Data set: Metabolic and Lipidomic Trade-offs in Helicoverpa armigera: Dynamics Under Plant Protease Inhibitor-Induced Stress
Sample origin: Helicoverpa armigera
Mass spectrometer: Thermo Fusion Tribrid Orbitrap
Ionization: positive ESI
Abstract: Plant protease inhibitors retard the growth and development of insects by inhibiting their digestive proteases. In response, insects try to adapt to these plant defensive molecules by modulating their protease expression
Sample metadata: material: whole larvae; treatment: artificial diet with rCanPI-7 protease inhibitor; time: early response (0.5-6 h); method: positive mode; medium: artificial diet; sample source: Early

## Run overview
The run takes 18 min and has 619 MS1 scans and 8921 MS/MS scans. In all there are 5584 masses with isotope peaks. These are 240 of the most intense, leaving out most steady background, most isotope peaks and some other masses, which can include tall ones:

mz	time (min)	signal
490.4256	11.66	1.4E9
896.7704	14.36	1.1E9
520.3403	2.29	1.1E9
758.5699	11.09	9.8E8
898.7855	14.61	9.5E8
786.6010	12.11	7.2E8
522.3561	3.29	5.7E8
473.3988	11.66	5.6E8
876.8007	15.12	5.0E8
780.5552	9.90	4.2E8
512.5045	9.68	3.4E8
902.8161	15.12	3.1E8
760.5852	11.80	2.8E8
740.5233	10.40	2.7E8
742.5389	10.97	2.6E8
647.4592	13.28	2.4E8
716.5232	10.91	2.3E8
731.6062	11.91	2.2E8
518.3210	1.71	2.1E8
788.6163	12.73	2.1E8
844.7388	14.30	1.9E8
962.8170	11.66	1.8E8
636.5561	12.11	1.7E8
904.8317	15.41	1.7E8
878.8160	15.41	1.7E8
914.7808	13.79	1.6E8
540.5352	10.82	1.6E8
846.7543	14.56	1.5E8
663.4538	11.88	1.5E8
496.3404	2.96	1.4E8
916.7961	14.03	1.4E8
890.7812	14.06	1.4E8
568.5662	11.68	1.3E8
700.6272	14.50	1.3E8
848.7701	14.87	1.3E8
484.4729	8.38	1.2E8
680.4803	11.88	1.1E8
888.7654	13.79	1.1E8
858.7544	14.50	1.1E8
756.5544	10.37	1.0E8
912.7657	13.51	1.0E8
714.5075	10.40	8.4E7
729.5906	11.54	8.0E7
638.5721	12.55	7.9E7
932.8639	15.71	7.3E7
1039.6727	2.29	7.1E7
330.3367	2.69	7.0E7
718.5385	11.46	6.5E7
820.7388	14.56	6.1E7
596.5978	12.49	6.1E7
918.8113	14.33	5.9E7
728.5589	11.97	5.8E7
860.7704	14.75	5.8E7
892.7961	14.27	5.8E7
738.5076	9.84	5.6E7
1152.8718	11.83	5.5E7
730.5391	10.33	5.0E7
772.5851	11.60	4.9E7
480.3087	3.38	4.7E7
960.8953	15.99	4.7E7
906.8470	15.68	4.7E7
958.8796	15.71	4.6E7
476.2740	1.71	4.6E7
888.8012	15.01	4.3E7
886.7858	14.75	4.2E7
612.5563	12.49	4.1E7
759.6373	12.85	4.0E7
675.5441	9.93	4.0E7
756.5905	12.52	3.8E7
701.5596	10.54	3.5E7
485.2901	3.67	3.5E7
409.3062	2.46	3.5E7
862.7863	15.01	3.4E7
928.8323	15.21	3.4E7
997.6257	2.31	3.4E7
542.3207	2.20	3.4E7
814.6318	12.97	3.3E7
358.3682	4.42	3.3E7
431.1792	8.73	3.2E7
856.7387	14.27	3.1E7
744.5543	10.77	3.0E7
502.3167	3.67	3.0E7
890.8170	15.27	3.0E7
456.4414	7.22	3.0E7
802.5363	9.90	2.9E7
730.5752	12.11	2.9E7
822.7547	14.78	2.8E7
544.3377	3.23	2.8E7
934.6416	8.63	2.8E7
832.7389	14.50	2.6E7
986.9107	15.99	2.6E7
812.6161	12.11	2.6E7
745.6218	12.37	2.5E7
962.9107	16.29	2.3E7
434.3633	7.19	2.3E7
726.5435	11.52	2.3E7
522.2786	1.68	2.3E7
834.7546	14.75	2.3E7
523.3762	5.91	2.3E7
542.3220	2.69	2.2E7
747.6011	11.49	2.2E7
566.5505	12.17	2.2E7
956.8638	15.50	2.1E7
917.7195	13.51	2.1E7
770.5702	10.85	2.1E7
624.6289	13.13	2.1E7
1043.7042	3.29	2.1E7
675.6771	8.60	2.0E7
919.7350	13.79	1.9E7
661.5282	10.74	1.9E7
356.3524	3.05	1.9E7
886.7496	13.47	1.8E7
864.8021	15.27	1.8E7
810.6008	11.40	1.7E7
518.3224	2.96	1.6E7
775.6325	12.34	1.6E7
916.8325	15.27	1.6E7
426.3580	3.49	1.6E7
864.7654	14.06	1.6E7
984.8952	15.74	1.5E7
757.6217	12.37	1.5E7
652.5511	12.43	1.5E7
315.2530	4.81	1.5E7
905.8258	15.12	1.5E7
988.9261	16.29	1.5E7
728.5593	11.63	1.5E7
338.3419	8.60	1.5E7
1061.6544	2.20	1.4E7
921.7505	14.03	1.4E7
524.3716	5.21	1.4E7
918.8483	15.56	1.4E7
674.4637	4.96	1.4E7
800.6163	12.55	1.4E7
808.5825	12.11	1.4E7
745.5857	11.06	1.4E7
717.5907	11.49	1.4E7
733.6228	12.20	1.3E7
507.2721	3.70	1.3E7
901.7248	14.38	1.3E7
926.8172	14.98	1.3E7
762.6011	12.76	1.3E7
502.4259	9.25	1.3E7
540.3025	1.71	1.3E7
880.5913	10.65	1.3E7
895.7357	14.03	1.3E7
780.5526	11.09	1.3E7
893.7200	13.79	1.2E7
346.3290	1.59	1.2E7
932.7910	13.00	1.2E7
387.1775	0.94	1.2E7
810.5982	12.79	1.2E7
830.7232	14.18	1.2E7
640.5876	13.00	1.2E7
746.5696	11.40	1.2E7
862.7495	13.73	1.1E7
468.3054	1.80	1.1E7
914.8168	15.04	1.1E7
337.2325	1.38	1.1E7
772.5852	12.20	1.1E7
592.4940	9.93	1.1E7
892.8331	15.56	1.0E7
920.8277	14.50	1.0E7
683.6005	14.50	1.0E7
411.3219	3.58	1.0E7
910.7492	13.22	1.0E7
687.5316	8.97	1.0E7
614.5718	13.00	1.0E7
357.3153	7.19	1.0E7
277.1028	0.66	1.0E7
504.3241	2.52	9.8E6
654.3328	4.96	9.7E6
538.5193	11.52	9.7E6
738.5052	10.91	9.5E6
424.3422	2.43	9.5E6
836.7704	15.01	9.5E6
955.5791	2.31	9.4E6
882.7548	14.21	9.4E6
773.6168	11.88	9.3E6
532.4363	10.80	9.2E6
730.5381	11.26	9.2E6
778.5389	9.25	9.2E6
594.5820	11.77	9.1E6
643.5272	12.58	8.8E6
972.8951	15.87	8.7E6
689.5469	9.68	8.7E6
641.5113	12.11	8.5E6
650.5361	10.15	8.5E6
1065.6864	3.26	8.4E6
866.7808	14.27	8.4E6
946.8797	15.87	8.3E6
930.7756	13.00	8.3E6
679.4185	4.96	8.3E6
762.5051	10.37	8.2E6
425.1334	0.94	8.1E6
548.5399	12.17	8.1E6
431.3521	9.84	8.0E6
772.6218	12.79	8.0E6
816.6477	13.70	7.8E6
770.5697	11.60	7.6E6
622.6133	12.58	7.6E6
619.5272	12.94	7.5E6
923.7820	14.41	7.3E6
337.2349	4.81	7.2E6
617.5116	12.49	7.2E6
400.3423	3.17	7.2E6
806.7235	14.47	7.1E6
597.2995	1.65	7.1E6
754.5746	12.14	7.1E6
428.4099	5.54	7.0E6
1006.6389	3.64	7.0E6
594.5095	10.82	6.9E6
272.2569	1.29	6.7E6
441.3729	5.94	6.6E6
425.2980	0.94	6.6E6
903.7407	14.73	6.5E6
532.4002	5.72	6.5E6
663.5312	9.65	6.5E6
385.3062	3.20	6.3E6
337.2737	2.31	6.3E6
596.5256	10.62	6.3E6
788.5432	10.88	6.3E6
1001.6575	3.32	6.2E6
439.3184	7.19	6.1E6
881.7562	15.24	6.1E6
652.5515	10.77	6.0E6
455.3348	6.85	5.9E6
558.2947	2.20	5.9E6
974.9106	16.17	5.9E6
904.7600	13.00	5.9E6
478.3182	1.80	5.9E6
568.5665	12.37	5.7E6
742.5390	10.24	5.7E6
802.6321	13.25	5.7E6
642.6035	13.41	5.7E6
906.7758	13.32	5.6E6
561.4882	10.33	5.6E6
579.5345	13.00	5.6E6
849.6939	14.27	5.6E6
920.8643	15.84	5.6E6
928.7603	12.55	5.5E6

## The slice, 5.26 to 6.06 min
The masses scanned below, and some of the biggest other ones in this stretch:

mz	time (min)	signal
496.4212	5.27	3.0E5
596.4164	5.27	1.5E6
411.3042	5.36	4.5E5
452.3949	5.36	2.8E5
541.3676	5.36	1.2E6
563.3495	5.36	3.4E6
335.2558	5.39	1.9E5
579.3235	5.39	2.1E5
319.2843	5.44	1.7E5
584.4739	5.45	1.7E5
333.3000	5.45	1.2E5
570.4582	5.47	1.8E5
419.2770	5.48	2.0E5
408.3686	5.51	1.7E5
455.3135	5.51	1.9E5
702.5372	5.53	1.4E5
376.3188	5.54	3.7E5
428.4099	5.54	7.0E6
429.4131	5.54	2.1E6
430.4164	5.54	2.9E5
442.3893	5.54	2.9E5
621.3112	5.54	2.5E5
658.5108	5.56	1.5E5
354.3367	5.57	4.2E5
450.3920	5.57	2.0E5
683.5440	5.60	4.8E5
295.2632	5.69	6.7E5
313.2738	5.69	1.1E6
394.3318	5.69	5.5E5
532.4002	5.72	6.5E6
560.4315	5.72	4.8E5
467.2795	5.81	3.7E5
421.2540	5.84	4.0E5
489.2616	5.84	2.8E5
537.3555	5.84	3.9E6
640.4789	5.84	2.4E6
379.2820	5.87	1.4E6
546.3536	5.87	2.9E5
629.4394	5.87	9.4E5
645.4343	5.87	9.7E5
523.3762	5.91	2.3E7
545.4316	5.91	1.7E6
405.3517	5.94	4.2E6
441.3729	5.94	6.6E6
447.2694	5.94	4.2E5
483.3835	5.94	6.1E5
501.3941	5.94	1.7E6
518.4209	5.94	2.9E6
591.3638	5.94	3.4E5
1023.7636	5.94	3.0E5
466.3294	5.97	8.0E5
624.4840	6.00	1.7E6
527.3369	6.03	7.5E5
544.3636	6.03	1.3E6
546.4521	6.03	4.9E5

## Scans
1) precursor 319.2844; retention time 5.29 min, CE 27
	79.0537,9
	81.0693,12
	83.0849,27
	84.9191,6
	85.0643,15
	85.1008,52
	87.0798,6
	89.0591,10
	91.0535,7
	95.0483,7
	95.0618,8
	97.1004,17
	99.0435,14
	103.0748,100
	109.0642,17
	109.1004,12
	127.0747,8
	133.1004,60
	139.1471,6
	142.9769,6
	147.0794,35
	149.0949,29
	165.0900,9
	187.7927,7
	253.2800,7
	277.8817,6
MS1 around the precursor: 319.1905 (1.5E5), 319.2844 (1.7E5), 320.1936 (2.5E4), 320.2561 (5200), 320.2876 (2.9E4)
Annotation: Ion formula probably C18H39O4+.
Peaks: 79.0537 C6H7+; 81.0693 C6H9+; 83.0849 C6H11+; 85.0643 C5H9O+; 85.1008 C6H13+; 87.0798 C5H11O+; 91.0535 C7H7+; 95.0483 C6H7O+; 97.1004 C7H13+; 99.0435 C5H7O2+; 103.0748 C5H11O2+; 109.0642 C7H9O+; 109.1004 C8H13+; 127.0747 C7H11O2+; 133.1004 C10H13+; 139.1471 C10H19+

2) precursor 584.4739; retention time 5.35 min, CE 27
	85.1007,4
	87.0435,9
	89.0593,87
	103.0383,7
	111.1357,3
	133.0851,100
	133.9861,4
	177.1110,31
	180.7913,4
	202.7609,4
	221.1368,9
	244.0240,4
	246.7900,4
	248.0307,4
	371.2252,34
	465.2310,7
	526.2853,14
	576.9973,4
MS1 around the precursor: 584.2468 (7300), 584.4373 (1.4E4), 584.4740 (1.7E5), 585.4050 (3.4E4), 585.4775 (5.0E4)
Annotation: Tentatively CCCCCCCCCCCCCCOCCOCCOCCOCCOCCOCCOCCOCCO or a related isomer (C30H62O9, [M+NH4]+). Class: Organooxygen compounds.
Peaks: 85.1007 C6H13+; 87.0435 C4H7O2+; 89.0593 C4H9O2+; 103.0383 C4H7O3+; 133.0851 C6H13O3+; 177.1110 C8H17O4+; 221.1368 C10H21O5+; 371.2252 C16H35O9+

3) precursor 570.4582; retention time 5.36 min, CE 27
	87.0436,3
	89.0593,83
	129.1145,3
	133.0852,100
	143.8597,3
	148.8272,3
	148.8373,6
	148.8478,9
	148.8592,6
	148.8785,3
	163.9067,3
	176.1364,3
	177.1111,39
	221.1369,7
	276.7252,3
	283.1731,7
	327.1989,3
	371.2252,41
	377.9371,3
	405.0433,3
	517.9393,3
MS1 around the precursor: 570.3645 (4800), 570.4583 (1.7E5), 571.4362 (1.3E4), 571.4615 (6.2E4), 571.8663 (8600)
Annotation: Likely formula C29H60O9 ([M+NH4]+, ion C29H64NO9+). Class: Organooxygen compounds.
Peaks: 89.0593 C4H9O2+; 133.0852 C6H13O3+; 177.1111 C8H17O4+; 221.1369 C10H21O5+; 283.1731 C12H27O7+; 371.2252 C16H35O9+
Candidates for C29H60O9 [M+NH4]+, with the chance of each: CCCCCCCCCCCC(C)OCCOCCOCCOCCOCCOCCOCCOCCO, p=0.26; CCCCCCCCCCCCCOCCOCCOCCOCCOCCOCCOCCOCCO, p=0.14; CCCCCCCCCCC(CC)OCCOCCOCCOCCOCCOCCOCCOCCO (in silico), p=0.04; CCCCCCC(CCCCCC)OCCOCCOCCOCCOCCOCCOCCOCCO (in silico), p=0.03; not listed, p=0.53

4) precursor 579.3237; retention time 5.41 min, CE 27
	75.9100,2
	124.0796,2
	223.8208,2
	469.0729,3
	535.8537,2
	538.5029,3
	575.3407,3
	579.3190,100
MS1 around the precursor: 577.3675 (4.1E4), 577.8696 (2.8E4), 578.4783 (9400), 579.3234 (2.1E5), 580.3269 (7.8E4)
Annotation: Ion formula probably C29H52KN2O5S+. This ion alone may not settle the call.

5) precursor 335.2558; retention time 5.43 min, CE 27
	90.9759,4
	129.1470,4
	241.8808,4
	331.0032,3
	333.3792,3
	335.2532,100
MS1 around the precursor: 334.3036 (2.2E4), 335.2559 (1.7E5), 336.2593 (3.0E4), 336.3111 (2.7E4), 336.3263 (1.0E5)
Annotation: The ion is C19H36NaO3+. This ion alone may not settle the call.

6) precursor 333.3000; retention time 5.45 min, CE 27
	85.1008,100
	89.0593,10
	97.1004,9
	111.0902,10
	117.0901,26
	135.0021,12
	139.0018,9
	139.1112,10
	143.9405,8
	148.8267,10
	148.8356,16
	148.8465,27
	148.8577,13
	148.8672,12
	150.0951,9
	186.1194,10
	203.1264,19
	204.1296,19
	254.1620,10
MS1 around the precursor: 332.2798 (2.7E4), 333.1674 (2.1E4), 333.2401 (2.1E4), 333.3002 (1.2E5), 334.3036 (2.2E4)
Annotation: Ion formula probably C19H41O4+.
Peaks: 85.1008 C6H13+; 97.1004 C7H13+; 117.0901 C6H13O2+; 139.1112 C9H15O+
Candidates for C19H40O4 [M+H]+, with the chance of each: 2-[2-[2-(2-propylheptoxy)propoxy]propoxy]propan-1-ol, CCCCCC(CCC)COC(C)COC(C)COC(C)CO, p=0.07; 2-[2-(2-tridecoxyethoxy)ethoxy]ethanol, CCCCCCCCCCCCCOCCOCCOCCO, p=0.06; 2-[2-(2-decoxypropoxy)propoxy]propan-1-ol, CCCCCCCCCCOC(C)COC(C)COC(C)CO, p=0.04; not listed, p=0.83

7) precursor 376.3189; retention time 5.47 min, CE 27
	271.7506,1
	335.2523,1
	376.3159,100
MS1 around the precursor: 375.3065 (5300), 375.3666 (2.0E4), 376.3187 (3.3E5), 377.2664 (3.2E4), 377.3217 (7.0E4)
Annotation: The ion is C22H43NNaO2+. This ion alone may not settle the call.

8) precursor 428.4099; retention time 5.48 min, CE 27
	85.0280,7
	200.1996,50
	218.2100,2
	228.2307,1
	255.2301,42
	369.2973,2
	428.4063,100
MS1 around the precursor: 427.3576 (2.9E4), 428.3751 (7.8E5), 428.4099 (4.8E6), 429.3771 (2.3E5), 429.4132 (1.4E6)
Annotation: Ion formula probably C26H54NO3+.
Peaks: 85.0280 C4H5O2+; 200.1996 C12H26NO+; 255.2301 C16H31O2+; 428.4063 C26H54NO3+ (precursor)

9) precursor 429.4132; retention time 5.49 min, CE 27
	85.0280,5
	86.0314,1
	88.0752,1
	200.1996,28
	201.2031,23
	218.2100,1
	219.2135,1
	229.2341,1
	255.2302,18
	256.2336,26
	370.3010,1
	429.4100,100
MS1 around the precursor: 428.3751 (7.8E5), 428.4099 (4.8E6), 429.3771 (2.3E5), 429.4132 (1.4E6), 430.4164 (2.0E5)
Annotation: Ion formula probably C26H54NO3+. What was isolated is the M+1 isotope of that ion.

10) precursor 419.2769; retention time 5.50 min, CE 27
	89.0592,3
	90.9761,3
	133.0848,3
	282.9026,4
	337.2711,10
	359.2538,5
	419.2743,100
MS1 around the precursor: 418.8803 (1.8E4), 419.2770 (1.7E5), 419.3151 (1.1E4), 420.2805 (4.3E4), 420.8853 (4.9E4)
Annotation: Ion formula probably C23H40NaO5+.
Peaks: 337.2711 C21H37O3+; 359.2538 C21H36NaO3+; 419.2743 C23H40NaO5+ (precursor)

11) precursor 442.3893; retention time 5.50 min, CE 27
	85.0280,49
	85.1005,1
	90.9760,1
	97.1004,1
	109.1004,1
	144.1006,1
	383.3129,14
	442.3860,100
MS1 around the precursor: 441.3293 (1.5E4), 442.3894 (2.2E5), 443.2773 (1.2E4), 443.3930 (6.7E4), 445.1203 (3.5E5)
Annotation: Lipid: CAR 19:0 (C26H51NO4, [M+H]+). The spectrum gives chain length, not branching or attachment site.
Peaks: 85.0280 C4H5O2+; 383.3129 C23H43O4+; 442.3860 C26H52NO4+ (precursor)

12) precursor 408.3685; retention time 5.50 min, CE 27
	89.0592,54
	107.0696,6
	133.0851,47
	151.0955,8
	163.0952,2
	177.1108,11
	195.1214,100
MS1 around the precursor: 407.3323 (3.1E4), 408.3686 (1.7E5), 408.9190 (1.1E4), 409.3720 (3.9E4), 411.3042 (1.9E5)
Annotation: Tentatively 2-[2-[2-(2-tetradecoxyethoxy)ethoxy]ethoxy]ethanol, CCCCCCCCCCCCCCOCCOCCOCCOCCO or a related isomer (C22H46O5, [M+NH4]+). Class: Organooxygen compounds.
Peaks: 107.0696 C4H11O3+; 151.0955 C6H15O4+; 195.1214 C8H19O5+

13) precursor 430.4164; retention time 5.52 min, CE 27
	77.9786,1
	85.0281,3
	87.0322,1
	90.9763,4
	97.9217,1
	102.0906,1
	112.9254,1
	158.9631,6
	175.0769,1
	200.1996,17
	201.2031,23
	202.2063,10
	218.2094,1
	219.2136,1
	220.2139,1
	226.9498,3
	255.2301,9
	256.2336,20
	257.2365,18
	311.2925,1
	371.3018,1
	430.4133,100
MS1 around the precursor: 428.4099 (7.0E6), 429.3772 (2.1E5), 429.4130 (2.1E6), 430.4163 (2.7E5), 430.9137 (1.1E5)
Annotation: Small ions: 102.0906 C5H12NO+, 85.0281 C4H5O2+. No formula scored well. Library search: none.

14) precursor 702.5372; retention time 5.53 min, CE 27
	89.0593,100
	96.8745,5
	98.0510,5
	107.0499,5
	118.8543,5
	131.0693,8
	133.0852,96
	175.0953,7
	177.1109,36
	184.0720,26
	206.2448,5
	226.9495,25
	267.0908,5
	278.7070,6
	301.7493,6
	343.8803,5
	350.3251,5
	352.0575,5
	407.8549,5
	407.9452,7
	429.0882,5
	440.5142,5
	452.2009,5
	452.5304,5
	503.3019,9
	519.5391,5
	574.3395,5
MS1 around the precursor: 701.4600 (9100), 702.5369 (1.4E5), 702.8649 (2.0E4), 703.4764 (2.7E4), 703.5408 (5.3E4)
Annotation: Ion formula probably C35H76NO12+.
Peaks: 89.0593 C4H9O2+; 131.0693 C6H11O3+; 133.0852 C6H13O3+; 175.0953 C8H15O4+; 177.1109 C8H17O4+; 503.3019 C22H47O12+
Candidates for C35H72O12 [M+NH4]+, with the chance of each: CCCCCCCCCCCCCOCCOCCOCCOCCOCCOCCOCCOCCOCCOCCOCCO, p=0.49; not listed, p=0.51

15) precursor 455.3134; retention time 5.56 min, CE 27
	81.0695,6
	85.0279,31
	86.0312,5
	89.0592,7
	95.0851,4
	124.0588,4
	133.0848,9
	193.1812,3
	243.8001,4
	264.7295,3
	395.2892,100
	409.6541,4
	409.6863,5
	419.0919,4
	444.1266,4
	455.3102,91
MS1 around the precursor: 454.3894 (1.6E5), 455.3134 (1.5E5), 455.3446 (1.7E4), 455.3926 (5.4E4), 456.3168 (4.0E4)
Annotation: Likely formula C27H44O4 ([M+Na]+, ion C27H44NaO4+).
Peaks: 81.0695 C6H9+; 85.0279 C4H5O2+; 95.0851 C7H11+; 395.2892 C25H40NaO2+; 455.3102 C27H44NaO4+ (precursor)
Candidates for C27H44O4 [M+Na]+, with the chance of each: Isolithocholic acid, acetate-methyl ester, COC(=O)CCC(C)C1CCC2C3CCC4CC(OC(C)=O)CCC4(C)C3CCC12C, p=0.21; CCC1CC2C3CCC(C(C)CC(=O)O)C3(C)CCC2C2(C)CCC(OC(C)=O)CC12, p=0.06; CCCC1(OC(C)=O)CCC2C3CCC4CC(OC(C)=O)CC(C)C4(C)C3CCC21C, p=0.03; not listed, p=0.70

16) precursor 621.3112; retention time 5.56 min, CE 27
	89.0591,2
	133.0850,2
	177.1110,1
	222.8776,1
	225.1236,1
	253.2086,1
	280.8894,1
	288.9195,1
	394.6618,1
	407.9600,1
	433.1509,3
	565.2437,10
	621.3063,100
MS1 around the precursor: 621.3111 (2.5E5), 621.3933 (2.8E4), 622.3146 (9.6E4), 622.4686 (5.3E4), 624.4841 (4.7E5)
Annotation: Small ions: 133.0850 C6H13O3+, 89.0591 C4H9O2+. Possible markers: 133.0850 (polyethylene glycol unit), 89.0591 (polyethylene glycol unit). No formula scored well. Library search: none.

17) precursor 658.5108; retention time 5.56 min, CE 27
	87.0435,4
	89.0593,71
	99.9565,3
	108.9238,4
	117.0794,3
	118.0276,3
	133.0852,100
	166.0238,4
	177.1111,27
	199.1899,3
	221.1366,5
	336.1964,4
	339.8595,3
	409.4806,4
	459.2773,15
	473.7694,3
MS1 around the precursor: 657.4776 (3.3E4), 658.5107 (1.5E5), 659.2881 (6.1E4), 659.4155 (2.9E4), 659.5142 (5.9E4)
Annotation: Likely formula C33H68O11 ([M+NH4]+, ion C33H72NO11+). Class: Organooxygen compounds.
Peaks: 87.0435 C4H7O2+; 89.0593 C4H9O2+; 133.0852 C6H13O3+; 177.1111 C8H17O4+; 221.1366 C10H21O5+; 459.2773 C20H43O11+
Candidates for C33H68O11 [M+NH4]+, with the chance of each: C13-Alcohol-10-ethoxylate, CCCCCCCCCCCCCOCCOCCOCCOCCOCCOCCOCCOCCOCCOCCO, p=0.23; CCCCCCCCCCCC(C)OCCOCCOCCOCCOCCOCCOCCOCCOCCOCCO, p=0.20; CC(C)CCCCCCCCCCOCCOCCOCCOCCOCCOCCOCCOCCOCCOCCO, p=0.05; not listed, p=0.52

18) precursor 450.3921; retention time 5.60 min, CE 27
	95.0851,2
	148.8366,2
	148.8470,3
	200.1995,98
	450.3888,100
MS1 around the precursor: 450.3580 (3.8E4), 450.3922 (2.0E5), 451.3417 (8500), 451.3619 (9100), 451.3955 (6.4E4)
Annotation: Ranked ion formulas (unconfirmed): C26H53NNaO3+, score 0.14. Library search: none.

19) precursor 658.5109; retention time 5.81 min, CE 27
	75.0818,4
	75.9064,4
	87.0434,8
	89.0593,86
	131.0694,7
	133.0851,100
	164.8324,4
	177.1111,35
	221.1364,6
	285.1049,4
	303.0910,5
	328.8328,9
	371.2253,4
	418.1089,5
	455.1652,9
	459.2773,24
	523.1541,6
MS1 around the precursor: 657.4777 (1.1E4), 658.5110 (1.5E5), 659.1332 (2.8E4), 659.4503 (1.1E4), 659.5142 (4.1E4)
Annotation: Likely formula C33H68O11 ([M+NH4]+, ion C33H72NO11+).
Peaks: 87.0434 C4H7O2+; 89.0593 C4H9O2+; 131.0694 C6H11O3+; 133.0851 C6H13O3+; 177.1111 C8H17O4+; 221.1364 C10H21O5+; 303.0910 C9H19O11+; 371.2253 C16H35O9+; 459.2773 C20H43O11+
Candidates for C33H68O11 [M+NH4]+, with the chance of each: C13-Alcohol-10-ethoxylate, CCCCCCCCCCCCCOCCOCCOCCOCCOCCOCCOCCOCCOCCOCCO, p=0.23; CCCCCCCCCCCC(C)OCCOCCOCCOCCOCCOCCOCCOCCOCCOCCO, p=0.20; CC(C)CCCCCCCCCCOCCOCCOCCOCCOCCOCCOCCOCCOCCOCCO, p=0.05; not listed, p=0.52

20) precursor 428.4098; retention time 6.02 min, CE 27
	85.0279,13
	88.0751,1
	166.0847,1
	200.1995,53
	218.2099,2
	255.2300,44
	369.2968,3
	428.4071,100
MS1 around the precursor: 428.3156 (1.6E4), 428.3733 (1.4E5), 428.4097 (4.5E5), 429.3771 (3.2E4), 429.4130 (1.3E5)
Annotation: Ion formula probably C26H54NO3+.
Peaks: 85.0279 C4H5O2+; 200.1995 C12H26NO+; 255.2300 C16H31O2+; 428.4071 C26H54NO3+ (precursor)

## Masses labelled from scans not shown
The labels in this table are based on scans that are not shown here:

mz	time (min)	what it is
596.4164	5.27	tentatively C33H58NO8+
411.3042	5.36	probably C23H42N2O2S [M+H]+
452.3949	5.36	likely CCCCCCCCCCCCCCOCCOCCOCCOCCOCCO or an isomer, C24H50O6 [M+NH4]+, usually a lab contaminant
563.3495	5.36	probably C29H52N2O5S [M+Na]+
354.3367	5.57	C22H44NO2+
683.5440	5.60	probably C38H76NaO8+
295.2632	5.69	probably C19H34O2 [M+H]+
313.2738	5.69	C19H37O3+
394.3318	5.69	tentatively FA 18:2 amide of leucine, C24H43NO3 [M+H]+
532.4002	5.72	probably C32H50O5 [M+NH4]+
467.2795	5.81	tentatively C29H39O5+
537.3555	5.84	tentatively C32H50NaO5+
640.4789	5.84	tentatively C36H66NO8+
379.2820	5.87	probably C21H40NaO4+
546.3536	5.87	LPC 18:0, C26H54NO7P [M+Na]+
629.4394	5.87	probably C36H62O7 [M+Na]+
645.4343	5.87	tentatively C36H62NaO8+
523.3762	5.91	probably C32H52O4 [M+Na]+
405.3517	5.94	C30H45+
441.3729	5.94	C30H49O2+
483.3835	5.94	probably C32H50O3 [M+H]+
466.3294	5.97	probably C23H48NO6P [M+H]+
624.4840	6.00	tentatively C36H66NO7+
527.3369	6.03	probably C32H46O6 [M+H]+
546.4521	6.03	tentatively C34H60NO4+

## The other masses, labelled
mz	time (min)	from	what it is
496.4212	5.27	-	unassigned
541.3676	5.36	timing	probably [M+H]+ of the molecule that gives 563.3495 (C29H52N2O5S)
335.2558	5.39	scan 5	probably C19H36NaO3+
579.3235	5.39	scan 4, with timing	probably [M+K]+ of the molecule that gives 563.3495 (C29H52N2O5S)
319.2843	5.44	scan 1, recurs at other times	tentatively C18H39O4+ (perhaps background, or a peak's tail)
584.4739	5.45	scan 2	tentatively CCCCCCCCCCCCCCOCCOCCOCCOCCOCCOCCOCCOCCO or an isomer, C30H62O9 [M+NH4]+, usually a lab contaminant
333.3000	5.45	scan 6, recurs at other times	tentatively C19H41O4+ (perhaps background, or a peak's tail)
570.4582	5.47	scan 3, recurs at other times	probably C29H60O9 [M+NH4]+ (perhaps background, or a peak's tail)
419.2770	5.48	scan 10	tentatively C23H40NaO5+
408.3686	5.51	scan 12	tentatively 2-[2-[2-(2-tetradecoxyethoxy)ethoxy]ethoxy]ethanol or an isomer, C22H46O5 [M+NH4]+, usually a lab contaminant
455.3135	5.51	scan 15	probably C27H44O4 [M+Na]+
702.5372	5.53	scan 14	tentatively C35H76NO12+
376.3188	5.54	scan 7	probably C22H43NNaO2+
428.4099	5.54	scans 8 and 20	tentatively C26H54NO3+
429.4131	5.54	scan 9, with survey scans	probably an isotope peak of 428.4099
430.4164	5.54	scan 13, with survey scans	probably an isotope peak of 428.4099
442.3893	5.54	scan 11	CAR 19:0, C26H51NO4 [M+H]+
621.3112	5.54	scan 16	unassigned
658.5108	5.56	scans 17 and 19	probably C33H68O11 [M+NH4]+
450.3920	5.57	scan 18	unassigned
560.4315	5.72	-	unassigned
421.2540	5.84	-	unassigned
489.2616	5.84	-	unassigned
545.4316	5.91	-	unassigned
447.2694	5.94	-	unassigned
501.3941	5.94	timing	probably [M+H]+ of the molecule that gives 523.3762 (C32H52O4)
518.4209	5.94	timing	probably [M+NH4]+ of the molecule that gives 523.3762 (C32H52O4)
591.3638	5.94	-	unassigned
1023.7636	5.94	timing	probably [2M+Na]+ of the molecule that gives 523.3762 (C32H52O4)
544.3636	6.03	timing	probably [M+NH4]+ of the molecule that gives 527.3369 (C32H46O6)

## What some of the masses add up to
- At 5.36 min, 3 masses probably come from one molecule, C29H52N2O5S: 563.3495 [M+Na]+, 541.3676 [M+H]+ and 579.3235 [M+K]+.
- At 5.91 min, 4 masses probably come from one molecule, C32H52O4: 523.3762 [M+Na]+, 501.3941 [M+H]+, 518.4209 [M+NH4]+ and 1023.7636 [2M+Na]+.
- At 6.03 min, 2 masses probably come from one molecule, C32H46O6: 527.3369 [M+H]+ and 544.3636 [M+NH4]+.